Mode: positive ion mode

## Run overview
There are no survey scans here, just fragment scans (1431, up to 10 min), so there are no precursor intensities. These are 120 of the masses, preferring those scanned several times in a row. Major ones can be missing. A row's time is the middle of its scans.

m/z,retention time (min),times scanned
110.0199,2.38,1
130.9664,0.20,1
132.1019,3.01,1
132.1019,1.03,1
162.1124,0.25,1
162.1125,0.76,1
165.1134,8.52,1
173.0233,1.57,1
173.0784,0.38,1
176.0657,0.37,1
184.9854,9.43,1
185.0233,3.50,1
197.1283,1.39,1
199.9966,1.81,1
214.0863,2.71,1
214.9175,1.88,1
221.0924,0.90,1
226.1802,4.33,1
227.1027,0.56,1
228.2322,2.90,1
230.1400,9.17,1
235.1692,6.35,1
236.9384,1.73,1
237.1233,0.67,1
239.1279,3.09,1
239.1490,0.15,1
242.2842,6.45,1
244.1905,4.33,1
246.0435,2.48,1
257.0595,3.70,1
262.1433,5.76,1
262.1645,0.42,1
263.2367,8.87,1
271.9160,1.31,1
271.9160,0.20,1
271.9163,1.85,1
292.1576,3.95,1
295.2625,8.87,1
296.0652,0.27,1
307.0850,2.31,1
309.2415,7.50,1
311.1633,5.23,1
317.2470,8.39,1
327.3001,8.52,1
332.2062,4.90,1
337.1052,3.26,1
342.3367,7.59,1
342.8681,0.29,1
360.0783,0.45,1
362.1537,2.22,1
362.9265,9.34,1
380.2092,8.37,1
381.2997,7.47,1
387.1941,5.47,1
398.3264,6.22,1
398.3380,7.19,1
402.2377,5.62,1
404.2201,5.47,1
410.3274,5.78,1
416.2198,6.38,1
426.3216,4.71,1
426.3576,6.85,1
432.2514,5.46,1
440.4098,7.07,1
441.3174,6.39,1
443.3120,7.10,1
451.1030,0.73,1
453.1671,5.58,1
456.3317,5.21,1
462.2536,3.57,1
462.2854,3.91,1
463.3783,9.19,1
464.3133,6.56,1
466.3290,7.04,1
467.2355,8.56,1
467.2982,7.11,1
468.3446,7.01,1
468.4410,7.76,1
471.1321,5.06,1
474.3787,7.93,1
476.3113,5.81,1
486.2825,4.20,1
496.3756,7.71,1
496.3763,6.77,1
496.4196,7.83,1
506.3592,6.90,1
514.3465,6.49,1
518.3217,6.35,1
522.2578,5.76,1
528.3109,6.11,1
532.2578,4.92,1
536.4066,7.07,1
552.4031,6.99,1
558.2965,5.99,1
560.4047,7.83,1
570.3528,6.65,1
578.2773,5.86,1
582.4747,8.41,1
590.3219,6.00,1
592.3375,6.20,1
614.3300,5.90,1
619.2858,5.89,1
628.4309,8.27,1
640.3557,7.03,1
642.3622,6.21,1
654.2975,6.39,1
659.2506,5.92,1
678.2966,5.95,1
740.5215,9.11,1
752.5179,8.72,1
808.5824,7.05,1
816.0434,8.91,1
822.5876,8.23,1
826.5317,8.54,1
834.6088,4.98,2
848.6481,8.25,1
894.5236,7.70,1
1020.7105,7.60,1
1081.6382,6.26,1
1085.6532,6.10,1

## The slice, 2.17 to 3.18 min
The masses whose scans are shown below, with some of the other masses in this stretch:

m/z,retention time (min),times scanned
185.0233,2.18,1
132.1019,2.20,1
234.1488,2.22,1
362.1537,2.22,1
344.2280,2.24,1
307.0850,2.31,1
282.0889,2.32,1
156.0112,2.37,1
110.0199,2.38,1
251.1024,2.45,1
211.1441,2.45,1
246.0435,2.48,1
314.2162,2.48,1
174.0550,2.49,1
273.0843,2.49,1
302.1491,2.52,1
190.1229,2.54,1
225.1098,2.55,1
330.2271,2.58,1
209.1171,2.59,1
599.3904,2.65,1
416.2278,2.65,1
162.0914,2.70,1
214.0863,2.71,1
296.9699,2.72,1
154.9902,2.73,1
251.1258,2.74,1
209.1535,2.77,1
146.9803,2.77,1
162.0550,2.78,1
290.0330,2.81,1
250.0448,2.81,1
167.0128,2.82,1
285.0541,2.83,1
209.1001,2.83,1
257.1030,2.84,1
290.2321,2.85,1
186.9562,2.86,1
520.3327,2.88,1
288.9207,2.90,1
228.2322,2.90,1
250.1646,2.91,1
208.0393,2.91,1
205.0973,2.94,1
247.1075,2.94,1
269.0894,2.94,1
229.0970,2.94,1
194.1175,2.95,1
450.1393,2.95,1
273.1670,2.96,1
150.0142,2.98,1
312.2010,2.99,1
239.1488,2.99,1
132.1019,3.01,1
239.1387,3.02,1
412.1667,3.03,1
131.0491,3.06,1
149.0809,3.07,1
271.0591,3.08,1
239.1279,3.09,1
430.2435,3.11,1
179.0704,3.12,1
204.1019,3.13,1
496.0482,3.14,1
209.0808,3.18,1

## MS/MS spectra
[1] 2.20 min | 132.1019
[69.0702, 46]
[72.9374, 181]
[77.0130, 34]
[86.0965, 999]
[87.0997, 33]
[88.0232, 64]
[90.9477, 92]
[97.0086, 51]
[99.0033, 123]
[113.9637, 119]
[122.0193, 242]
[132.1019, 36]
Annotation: Likely formula C6H13NO2 ([M+H]+, ion C6H14NO2+). Confidence 0.97. Likely class: Carboxylic acids and derivatives.
Peaks: m/z 132.1019 C6H14NO2+ (precursor); m/z 86.0965 C5H12N+ (loss of CH2O2); m/z 69.0702 C5H9+ (loss of CH5NO2)
Structure candidates for C6H13NO2 [M+H]+, most likely first: Leucine, CC(C)CC(N)C(=O)O, p=14%; Isoleucine, CCC(C)C(N)C(=O)O, p=12%; Norleucine, CCCCC(N)C(=O)O, p=5%; not listed, p=69%

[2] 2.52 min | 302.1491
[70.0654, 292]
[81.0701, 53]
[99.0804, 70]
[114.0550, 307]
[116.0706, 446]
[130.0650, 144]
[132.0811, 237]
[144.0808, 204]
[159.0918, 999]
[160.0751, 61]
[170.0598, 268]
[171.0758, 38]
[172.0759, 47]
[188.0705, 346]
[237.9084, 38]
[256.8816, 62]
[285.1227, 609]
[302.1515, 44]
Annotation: Level 3: C16H19N3O3 | [M+H]+ | trp-pro or isomer | c12ccccc1[nH]cc2CC(N)C(=O)N1CCCC1C(=O)O. (Carboxylic acids and derivatives).
Peaks: m/z 302.1515 C16H20N3O3+ (precursor); m/z 285.1227 C16H17N2O3+ (loss of NH3); m/z 170.0598 C11H8NO+; m/z 159.0918 C10H11N2+; m/z 144.0808 C10H10N+; m/z 132.0811 C9H10N+

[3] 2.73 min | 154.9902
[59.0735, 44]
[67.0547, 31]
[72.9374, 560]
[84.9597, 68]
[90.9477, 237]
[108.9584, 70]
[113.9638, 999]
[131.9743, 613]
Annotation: Reads as inorganic or metal-containing ion. Confidence 0.80.

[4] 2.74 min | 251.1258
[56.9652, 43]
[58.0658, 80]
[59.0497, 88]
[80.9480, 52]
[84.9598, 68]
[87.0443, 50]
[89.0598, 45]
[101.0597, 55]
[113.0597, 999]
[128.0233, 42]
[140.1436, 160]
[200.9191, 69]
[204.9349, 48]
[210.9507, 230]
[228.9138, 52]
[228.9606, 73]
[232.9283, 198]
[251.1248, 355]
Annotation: Best ion formula, uncertain: C12H20NaO4+. This scan alone may not settle the call. Confidence 0.57.
Peaks: m/z 251.1248 C12H20NaO4+ (precursor); m/z 113.0597 C6H9O2+; m/z 101.0597 C5H9O2+; m/z 89.0598 C4H9O2+; m/z 87.0443 C4H7O2+; m/z 59.0497 C3H7O+

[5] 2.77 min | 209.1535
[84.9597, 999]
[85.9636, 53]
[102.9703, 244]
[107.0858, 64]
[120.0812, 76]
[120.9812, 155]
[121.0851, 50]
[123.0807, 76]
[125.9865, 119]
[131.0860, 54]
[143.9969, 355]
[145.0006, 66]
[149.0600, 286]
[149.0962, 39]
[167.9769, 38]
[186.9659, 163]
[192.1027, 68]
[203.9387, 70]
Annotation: The ion is C13H21O2+. This scan alone may not settle the call. Some main peaks are unassigned, so the spectrum may be mixed.

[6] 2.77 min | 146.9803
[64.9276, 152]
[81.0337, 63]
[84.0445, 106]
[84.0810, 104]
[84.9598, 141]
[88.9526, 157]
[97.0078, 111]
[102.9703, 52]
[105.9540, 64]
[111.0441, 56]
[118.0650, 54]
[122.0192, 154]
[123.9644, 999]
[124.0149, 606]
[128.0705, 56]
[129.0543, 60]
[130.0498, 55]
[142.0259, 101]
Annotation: No confident formula. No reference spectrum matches.

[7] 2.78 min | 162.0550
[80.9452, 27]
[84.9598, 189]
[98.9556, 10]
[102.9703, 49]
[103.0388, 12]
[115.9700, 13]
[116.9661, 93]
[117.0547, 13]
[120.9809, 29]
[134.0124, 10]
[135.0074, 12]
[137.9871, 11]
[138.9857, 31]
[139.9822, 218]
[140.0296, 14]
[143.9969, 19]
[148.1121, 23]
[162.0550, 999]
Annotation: Probably not a sample metabolite as such: magnesium adduct ion, MgC3H12N3OS+. Confidence 0.56.

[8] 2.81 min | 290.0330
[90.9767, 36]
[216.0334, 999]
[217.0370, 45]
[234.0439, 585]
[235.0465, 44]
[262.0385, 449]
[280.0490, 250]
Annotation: Probably not a sample metabolite as such: calcium adduct ion, CaC12H12NO5+. Confidence 0.55.

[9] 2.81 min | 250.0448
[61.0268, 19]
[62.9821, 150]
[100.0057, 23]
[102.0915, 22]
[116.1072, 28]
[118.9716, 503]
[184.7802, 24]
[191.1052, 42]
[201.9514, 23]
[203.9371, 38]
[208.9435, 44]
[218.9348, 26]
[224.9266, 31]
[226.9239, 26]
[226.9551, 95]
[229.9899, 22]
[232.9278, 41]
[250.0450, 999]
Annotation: Reads as inorganic or metal-containing ion. Confidence 0.80.

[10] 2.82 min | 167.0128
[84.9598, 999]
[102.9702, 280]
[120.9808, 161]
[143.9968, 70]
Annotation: Reads as inorganic or metal-containing ion. Confidence 0.80.

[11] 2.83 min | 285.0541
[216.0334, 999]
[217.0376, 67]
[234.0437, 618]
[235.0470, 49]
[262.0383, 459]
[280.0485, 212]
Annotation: Probably not a sample metabolite as such: calcium adduct ion, CaC13H13N2O3+. Confidence 0.75.

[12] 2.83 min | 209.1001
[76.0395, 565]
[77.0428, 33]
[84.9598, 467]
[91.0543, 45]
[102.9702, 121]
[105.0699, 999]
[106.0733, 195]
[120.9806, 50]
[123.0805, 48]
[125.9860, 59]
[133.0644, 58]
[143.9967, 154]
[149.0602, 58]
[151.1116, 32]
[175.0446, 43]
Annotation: [M+H]+ of C11H13NO3, probably N-acetylphenylalanine, CC(=O)NC(Cc1ccccc1)C(=O)O. What was isolated is the M+1 isotope of that ion. Confidence 0.71.

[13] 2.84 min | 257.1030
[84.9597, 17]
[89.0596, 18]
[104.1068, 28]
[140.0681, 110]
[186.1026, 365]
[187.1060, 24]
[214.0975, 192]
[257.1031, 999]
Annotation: [M+H]+ of C13H12N4O2, probably Lumiflavin, Cc1cc2nc3c(O)nc(=O)nc-3n(C)c2cc1C. Confidence 0.81. Likely class: Pteridines and derivatives.
Peaks: m/z 257.1031 C13H13N4O2+ (precursor); m/z 214.0975 C12H12N3O+ (loss of HNCO); m/z 186.1026 C11H12N3+ (loss of C2HNO2)
Structure candidates for C13H12N4O2 [M+H]+, most likely first: Lumiflavin, Cc1cc2nc3c(O)nc(=O)nc-3n(C)c2cc1C, p=81%; not listed, p=19%

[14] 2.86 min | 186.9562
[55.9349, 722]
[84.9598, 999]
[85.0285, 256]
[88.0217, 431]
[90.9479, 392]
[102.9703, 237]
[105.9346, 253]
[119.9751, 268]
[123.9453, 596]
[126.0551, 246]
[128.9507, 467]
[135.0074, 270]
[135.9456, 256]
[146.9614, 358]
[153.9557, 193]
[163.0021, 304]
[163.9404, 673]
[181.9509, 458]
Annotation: Reads as inorganic or metal-containing ion. Confidence 0.80.

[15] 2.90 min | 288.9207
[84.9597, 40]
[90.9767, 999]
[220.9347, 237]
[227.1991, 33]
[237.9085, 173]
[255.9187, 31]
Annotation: Reads as inorganic or metal-containing ion. Confidence 0.80.

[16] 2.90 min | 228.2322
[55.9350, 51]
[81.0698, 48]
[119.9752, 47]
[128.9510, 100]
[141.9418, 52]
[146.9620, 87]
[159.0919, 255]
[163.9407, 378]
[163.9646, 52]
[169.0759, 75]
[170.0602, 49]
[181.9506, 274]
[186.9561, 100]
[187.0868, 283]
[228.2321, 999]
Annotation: Reads as inorganic or metal-containing ion. This scan alone may not settle the call. Confidence 0.78.

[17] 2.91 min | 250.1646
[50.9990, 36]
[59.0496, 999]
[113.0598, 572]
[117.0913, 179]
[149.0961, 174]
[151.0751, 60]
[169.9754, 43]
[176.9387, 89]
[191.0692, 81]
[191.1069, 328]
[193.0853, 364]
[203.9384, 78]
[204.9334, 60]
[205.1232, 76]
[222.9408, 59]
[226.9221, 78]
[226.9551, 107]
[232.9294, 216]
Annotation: Likely formula C11H20O5 ([M+NH4]+, ion C11H24NO5+). Confidence 0.81.
Peaks: m/z 151.0751 C9H11O2+; m/z 149.0961 C10H13O+; m/z 117.0913 C6H13O2+; m/z 113.0598 C6H9O2+; m/z 59.0496 C3H7O+

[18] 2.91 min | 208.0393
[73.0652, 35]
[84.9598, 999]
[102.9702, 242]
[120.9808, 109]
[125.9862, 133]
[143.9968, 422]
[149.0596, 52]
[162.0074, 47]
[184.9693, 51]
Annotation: Probably not a sample metabolite as such: calcium adduct ion, CaC7H10N3O2+. Confidence 0.80.

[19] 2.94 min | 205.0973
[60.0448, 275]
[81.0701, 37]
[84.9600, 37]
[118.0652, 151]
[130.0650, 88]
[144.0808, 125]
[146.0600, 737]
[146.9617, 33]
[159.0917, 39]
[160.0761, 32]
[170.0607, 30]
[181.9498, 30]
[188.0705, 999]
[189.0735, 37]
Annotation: Level 2: Tryptophan | C11H12N2O2 | [M+H]+ | NC(Cc1c[nH]c2ccccc12)C(=O)O The isomer O=C(O)CNCc1c[nH]c2ccccc12 fits about as well. Compound class: Organoheterocyclic compounds / Indoles and derivatives.
Peaks: m/z 188.0705 C11H10NO2+ (loss of NH3); m/z 170.0607 C11H8NO+ (loss of H2O + NH3); m/z 160.0761 C10H10NO+ (loss of CH3NO); m/z 159.0917 C10H11N2+ (loss of CH2O2); m/z 146.0600 C9H8NO+ (loss of C2H5NO); m/z 144.0808 C10H10N+ (loss of CH3NO2); m/z 130.0650 C9H8N+ (loss of C2H5NO2); m/z 118.0652 C8H8N+ (loss of C3H5NO2)

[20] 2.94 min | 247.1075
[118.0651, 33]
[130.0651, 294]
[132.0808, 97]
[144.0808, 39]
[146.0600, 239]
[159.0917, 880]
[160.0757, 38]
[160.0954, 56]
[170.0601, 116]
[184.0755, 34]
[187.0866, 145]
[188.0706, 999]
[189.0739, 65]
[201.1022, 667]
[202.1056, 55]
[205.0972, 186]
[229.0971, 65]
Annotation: N-Acetyltryptophan, C13H14N2O3, [M+H]+, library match (level 2). SMILES CC(=O)NC(Cc1c[nH]c2ccccc12)C(=O)O. (Carboxylic acids and derivatives).
Peaks: m/z 229.0971 C13H13N2O2+ (loss of H2O); m/z 205.0972 C11H13N2O2+ (loss of C2H2O); m/z 201.1022 C12H13N2O+ (loss of CH2O2); m/z 188.0706 C11H10NO2+ (loss of C2H5NO); m/z 187.0866 C11H11N2O+ (loss of C2H4O2); m/z 184.0755 C12H10NO+ (loss of CH5NO2); m/z 170.0601 C11H8NO+ (loss of C2H7NO2); m/z 160.0757 C10H10NO+ (loss of C3H5NO2); m/z 159.0917 C10H11N2+ tryptophan immonium; m/z 146.0600 C9H8NO+; m/z 144.0808 C10H10N+; m/z 132.0808 C9H10N+; m/z 130.0651 C9H8N+ indolylmethyl (quinolinium); m/z 118.0651 C8H8N+

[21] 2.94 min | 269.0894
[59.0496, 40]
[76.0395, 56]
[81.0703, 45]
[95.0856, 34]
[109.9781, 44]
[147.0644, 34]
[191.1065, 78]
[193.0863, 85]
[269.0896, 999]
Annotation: Elutes with scan 20, and together they fit one molecule, C13H14N2O3, as [M+H]+ there and [M+Na]+ here. The ion is then C13H14N2NaO3+.
Peaks: m/z 269.0896 C13H14N2NaO3+ (precursor); m/z 193.0863 C11H13O3+ (loss of C2HN2Na); m/z 95.0856 C7H11+; m/z 81.0703 C6H9+; m/z 76.0395 C2H6NO2+; m/z 59.0496 C3H7O+

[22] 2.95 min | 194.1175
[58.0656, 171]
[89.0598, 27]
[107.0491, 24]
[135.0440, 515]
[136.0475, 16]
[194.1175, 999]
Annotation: [M]+ of C11H16NO2; best candidate, uncertain: (4-carboxyphenyl)methyl-trimethylazanium, C[N+](C)(C)Cc1ccc(C(=O)O)cc1. Confidence 0.58.
Peaks: m/z 194.1175 C11H16NO2+ (precursor); m/z 135.0440 C8H7O2+ (loss of C3H9N); m/z 107.0491 C7H7O+ (loss of C4H9NO); m/z 58.0656 C3H8N+
Structure candidates for C11H16NO2 [M]+, most likely first: (4-carboxyphenyl)methyl-trimethylazanium, C[N+](C)(C)Cc1ccc(C(=O)O)cc1, p=58%; (3-carboxyphenyl)methyl-trimethylazanium, C[N+](C)(C)Cc1cccc(C(=O)O)c1, p=6%; not listed, p=36%

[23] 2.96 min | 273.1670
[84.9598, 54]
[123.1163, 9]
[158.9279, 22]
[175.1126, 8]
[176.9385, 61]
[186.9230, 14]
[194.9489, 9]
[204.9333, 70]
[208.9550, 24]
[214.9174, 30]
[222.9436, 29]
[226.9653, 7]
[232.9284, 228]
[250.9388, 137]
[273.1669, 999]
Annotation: Reads as inorganic or metal-containing ion. Confidence 0.80.

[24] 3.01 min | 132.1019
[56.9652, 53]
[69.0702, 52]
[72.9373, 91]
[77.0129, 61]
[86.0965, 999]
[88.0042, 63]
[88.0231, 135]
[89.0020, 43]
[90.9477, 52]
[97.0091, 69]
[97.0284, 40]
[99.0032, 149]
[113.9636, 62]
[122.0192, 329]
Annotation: Likely formula C6H13NO2 ([M+H]+, ion C6H14NO2+). Confidence 0.96. Likely class: Carboxylic acids and derivatives.
Peaks: m/z 86.0965 C5H12N+ (loss of CH2O2); m/z 69.0702 C5H9+ (loss of CH5NO2)
Structure candidates for C6H13NO2 [M+H]+, most likely first: Leucine, CC(C)CC(N)C(=O)O, p=49%; Isoleucine, CCC(C)C(N)C(=O)O, p=8%; Norleucine, CCCCC(N)C(=O)O, p=3%; not listed, p=40%

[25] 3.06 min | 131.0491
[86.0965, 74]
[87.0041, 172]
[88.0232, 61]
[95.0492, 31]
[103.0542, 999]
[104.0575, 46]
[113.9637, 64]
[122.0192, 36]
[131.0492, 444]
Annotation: The ion is C9H7O+. Confidence 0.92.
Peaks: m/z 131.0492 C9H7O+ (precursor); m/z 103.0542 C8H7+ (loss of CO)
Structure candidates, most likely first: Cinnamic acid, O=C(O)C=Cc1ccccc1 as [M+H-H2O]+, p=22%; Indenone, O=C1C=Cc2ccccc21 as [M+H]+, p=4%; not listed, p=74%

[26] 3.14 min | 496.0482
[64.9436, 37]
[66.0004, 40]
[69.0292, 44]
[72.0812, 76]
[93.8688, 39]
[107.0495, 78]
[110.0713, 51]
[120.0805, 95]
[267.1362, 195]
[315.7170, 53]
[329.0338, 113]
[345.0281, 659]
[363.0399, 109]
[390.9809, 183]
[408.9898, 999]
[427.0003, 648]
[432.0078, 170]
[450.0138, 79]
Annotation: Fragments with one fitting formula: 120.0805 C8H10N+, 110.0713 C5H8N3+, 107.0495 C7H7O+, 72.0812 C4H10N+. No confident formula. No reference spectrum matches.

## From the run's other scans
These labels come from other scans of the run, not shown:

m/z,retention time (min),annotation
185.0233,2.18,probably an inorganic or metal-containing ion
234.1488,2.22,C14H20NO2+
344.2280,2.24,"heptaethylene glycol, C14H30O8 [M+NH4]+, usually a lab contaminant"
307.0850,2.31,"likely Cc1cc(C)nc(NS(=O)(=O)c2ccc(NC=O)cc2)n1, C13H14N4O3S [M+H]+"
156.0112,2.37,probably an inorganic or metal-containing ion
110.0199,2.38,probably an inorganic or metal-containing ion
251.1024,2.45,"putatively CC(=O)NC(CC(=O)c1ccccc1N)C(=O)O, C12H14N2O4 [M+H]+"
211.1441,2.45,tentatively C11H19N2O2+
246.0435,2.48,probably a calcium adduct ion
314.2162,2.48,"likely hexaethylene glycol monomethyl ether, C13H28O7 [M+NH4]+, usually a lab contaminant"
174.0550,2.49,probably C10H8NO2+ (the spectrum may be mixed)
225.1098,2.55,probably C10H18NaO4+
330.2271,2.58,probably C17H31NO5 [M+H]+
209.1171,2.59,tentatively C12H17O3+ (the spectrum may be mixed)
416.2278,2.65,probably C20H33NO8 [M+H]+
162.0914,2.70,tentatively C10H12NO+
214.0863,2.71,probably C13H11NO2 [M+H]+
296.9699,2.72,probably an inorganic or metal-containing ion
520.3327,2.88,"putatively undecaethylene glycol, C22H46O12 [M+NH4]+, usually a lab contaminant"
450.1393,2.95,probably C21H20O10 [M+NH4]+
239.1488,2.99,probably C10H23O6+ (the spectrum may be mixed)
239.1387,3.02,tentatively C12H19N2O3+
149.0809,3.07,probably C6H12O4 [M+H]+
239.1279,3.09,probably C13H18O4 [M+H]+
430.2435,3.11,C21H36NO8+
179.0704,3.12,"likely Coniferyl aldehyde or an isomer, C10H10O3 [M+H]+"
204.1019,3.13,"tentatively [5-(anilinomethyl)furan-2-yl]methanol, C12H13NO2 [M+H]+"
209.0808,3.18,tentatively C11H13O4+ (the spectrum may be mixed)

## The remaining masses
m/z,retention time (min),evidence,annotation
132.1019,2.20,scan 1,probably C6H13NO2 [M+H]+
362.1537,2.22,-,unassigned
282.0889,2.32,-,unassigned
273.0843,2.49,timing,probably [M+Na]+ of the molecule that gives 251.1024 (putatively CC(=O)NC(CC(=O)c1ccccc1N)C(=O)O)
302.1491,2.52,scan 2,"tentatively trp-pro or an isomer, C16H19N3O3 [M+H]+"
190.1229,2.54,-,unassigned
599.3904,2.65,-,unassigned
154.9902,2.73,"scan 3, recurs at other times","probably an inorganic or metal-containing ion (perhaps background, or a peak's tail)"
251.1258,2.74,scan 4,tentatively C12H20NaO4+
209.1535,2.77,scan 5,probably C13H21O2+ (the spectrum may be mixed)
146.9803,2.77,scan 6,unassigned
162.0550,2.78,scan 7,probably a magnesium adduct ion
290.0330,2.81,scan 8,probably a calcium adduct ion
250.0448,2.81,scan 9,probably an inorganic or metal-containing ion
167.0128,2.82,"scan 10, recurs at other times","probably an inorganic or metal-containing ion (perhaps background, or a peak's tail)"
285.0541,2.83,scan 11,probably a calcium adduct ion
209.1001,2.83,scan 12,perhaps an isotope peak of C11H14NO3+
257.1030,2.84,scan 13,"likely Lumiflavin, C13H12N4O2 [M+H]+"
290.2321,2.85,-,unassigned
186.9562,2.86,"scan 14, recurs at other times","probably an inorganic or metal-containing ion (perhaps background, or a peak's tail)"
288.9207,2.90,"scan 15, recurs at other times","probably an inorganic or metal-containing ion (perhaps background, or a peak's tail)"
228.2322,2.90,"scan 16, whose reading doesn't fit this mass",unassigned
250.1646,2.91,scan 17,probably C11H20O5 [M+NH4]+
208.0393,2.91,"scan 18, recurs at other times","probably a calcium adduct ion (perhaps background, or a peak's tail)"
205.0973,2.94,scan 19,"putatively Tryptophan or an isomer, C11H12N2O2 [M+H]+"
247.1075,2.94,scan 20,"putatively N-Acetyltryptophan, C13H14N2O3 [M+H]+"
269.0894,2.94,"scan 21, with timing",probably [M+Na]+ of the molecule that gives 247.1075 (putatively N-Acetyltryptophan)
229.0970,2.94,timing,probably [M+H-H2O]+ of the molecule that gives 247.1075 (putatively N-Acetyltryptophan)
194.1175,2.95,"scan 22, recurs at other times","tentatively (4-carboxyphenyl)methyl-trimethylazanium, C11H16NO2 [M]+, usually a lab contaminant (perhaps background, or a peak's tail)"
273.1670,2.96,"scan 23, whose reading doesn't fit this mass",unassigned
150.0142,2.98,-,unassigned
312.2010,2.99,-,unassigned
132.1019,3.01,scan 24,probably C6H13NO2 [M+H]+
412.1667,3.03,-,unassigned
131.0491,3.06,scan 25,C9H7O+
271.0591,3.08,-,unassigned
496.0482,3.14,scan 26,unassigned

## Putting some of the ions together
- At 2.45 min, 2 masses probably come from one molecule, putatively CC(=O)NC(CC(=O)c1ccccc1N)C(=O)O (C12H14N2O4): 251.1024 [M+H]+ and 273.0843 [M+Na]+.
- At 2.94 min, 3 masses probably come from one molecule, putatively N-Acetyltryptophan (C13H14N2O3): 247.1075 [M+H]+, 269.0894 [M+Na]+ and 229.0970 [M+H-H2O]+.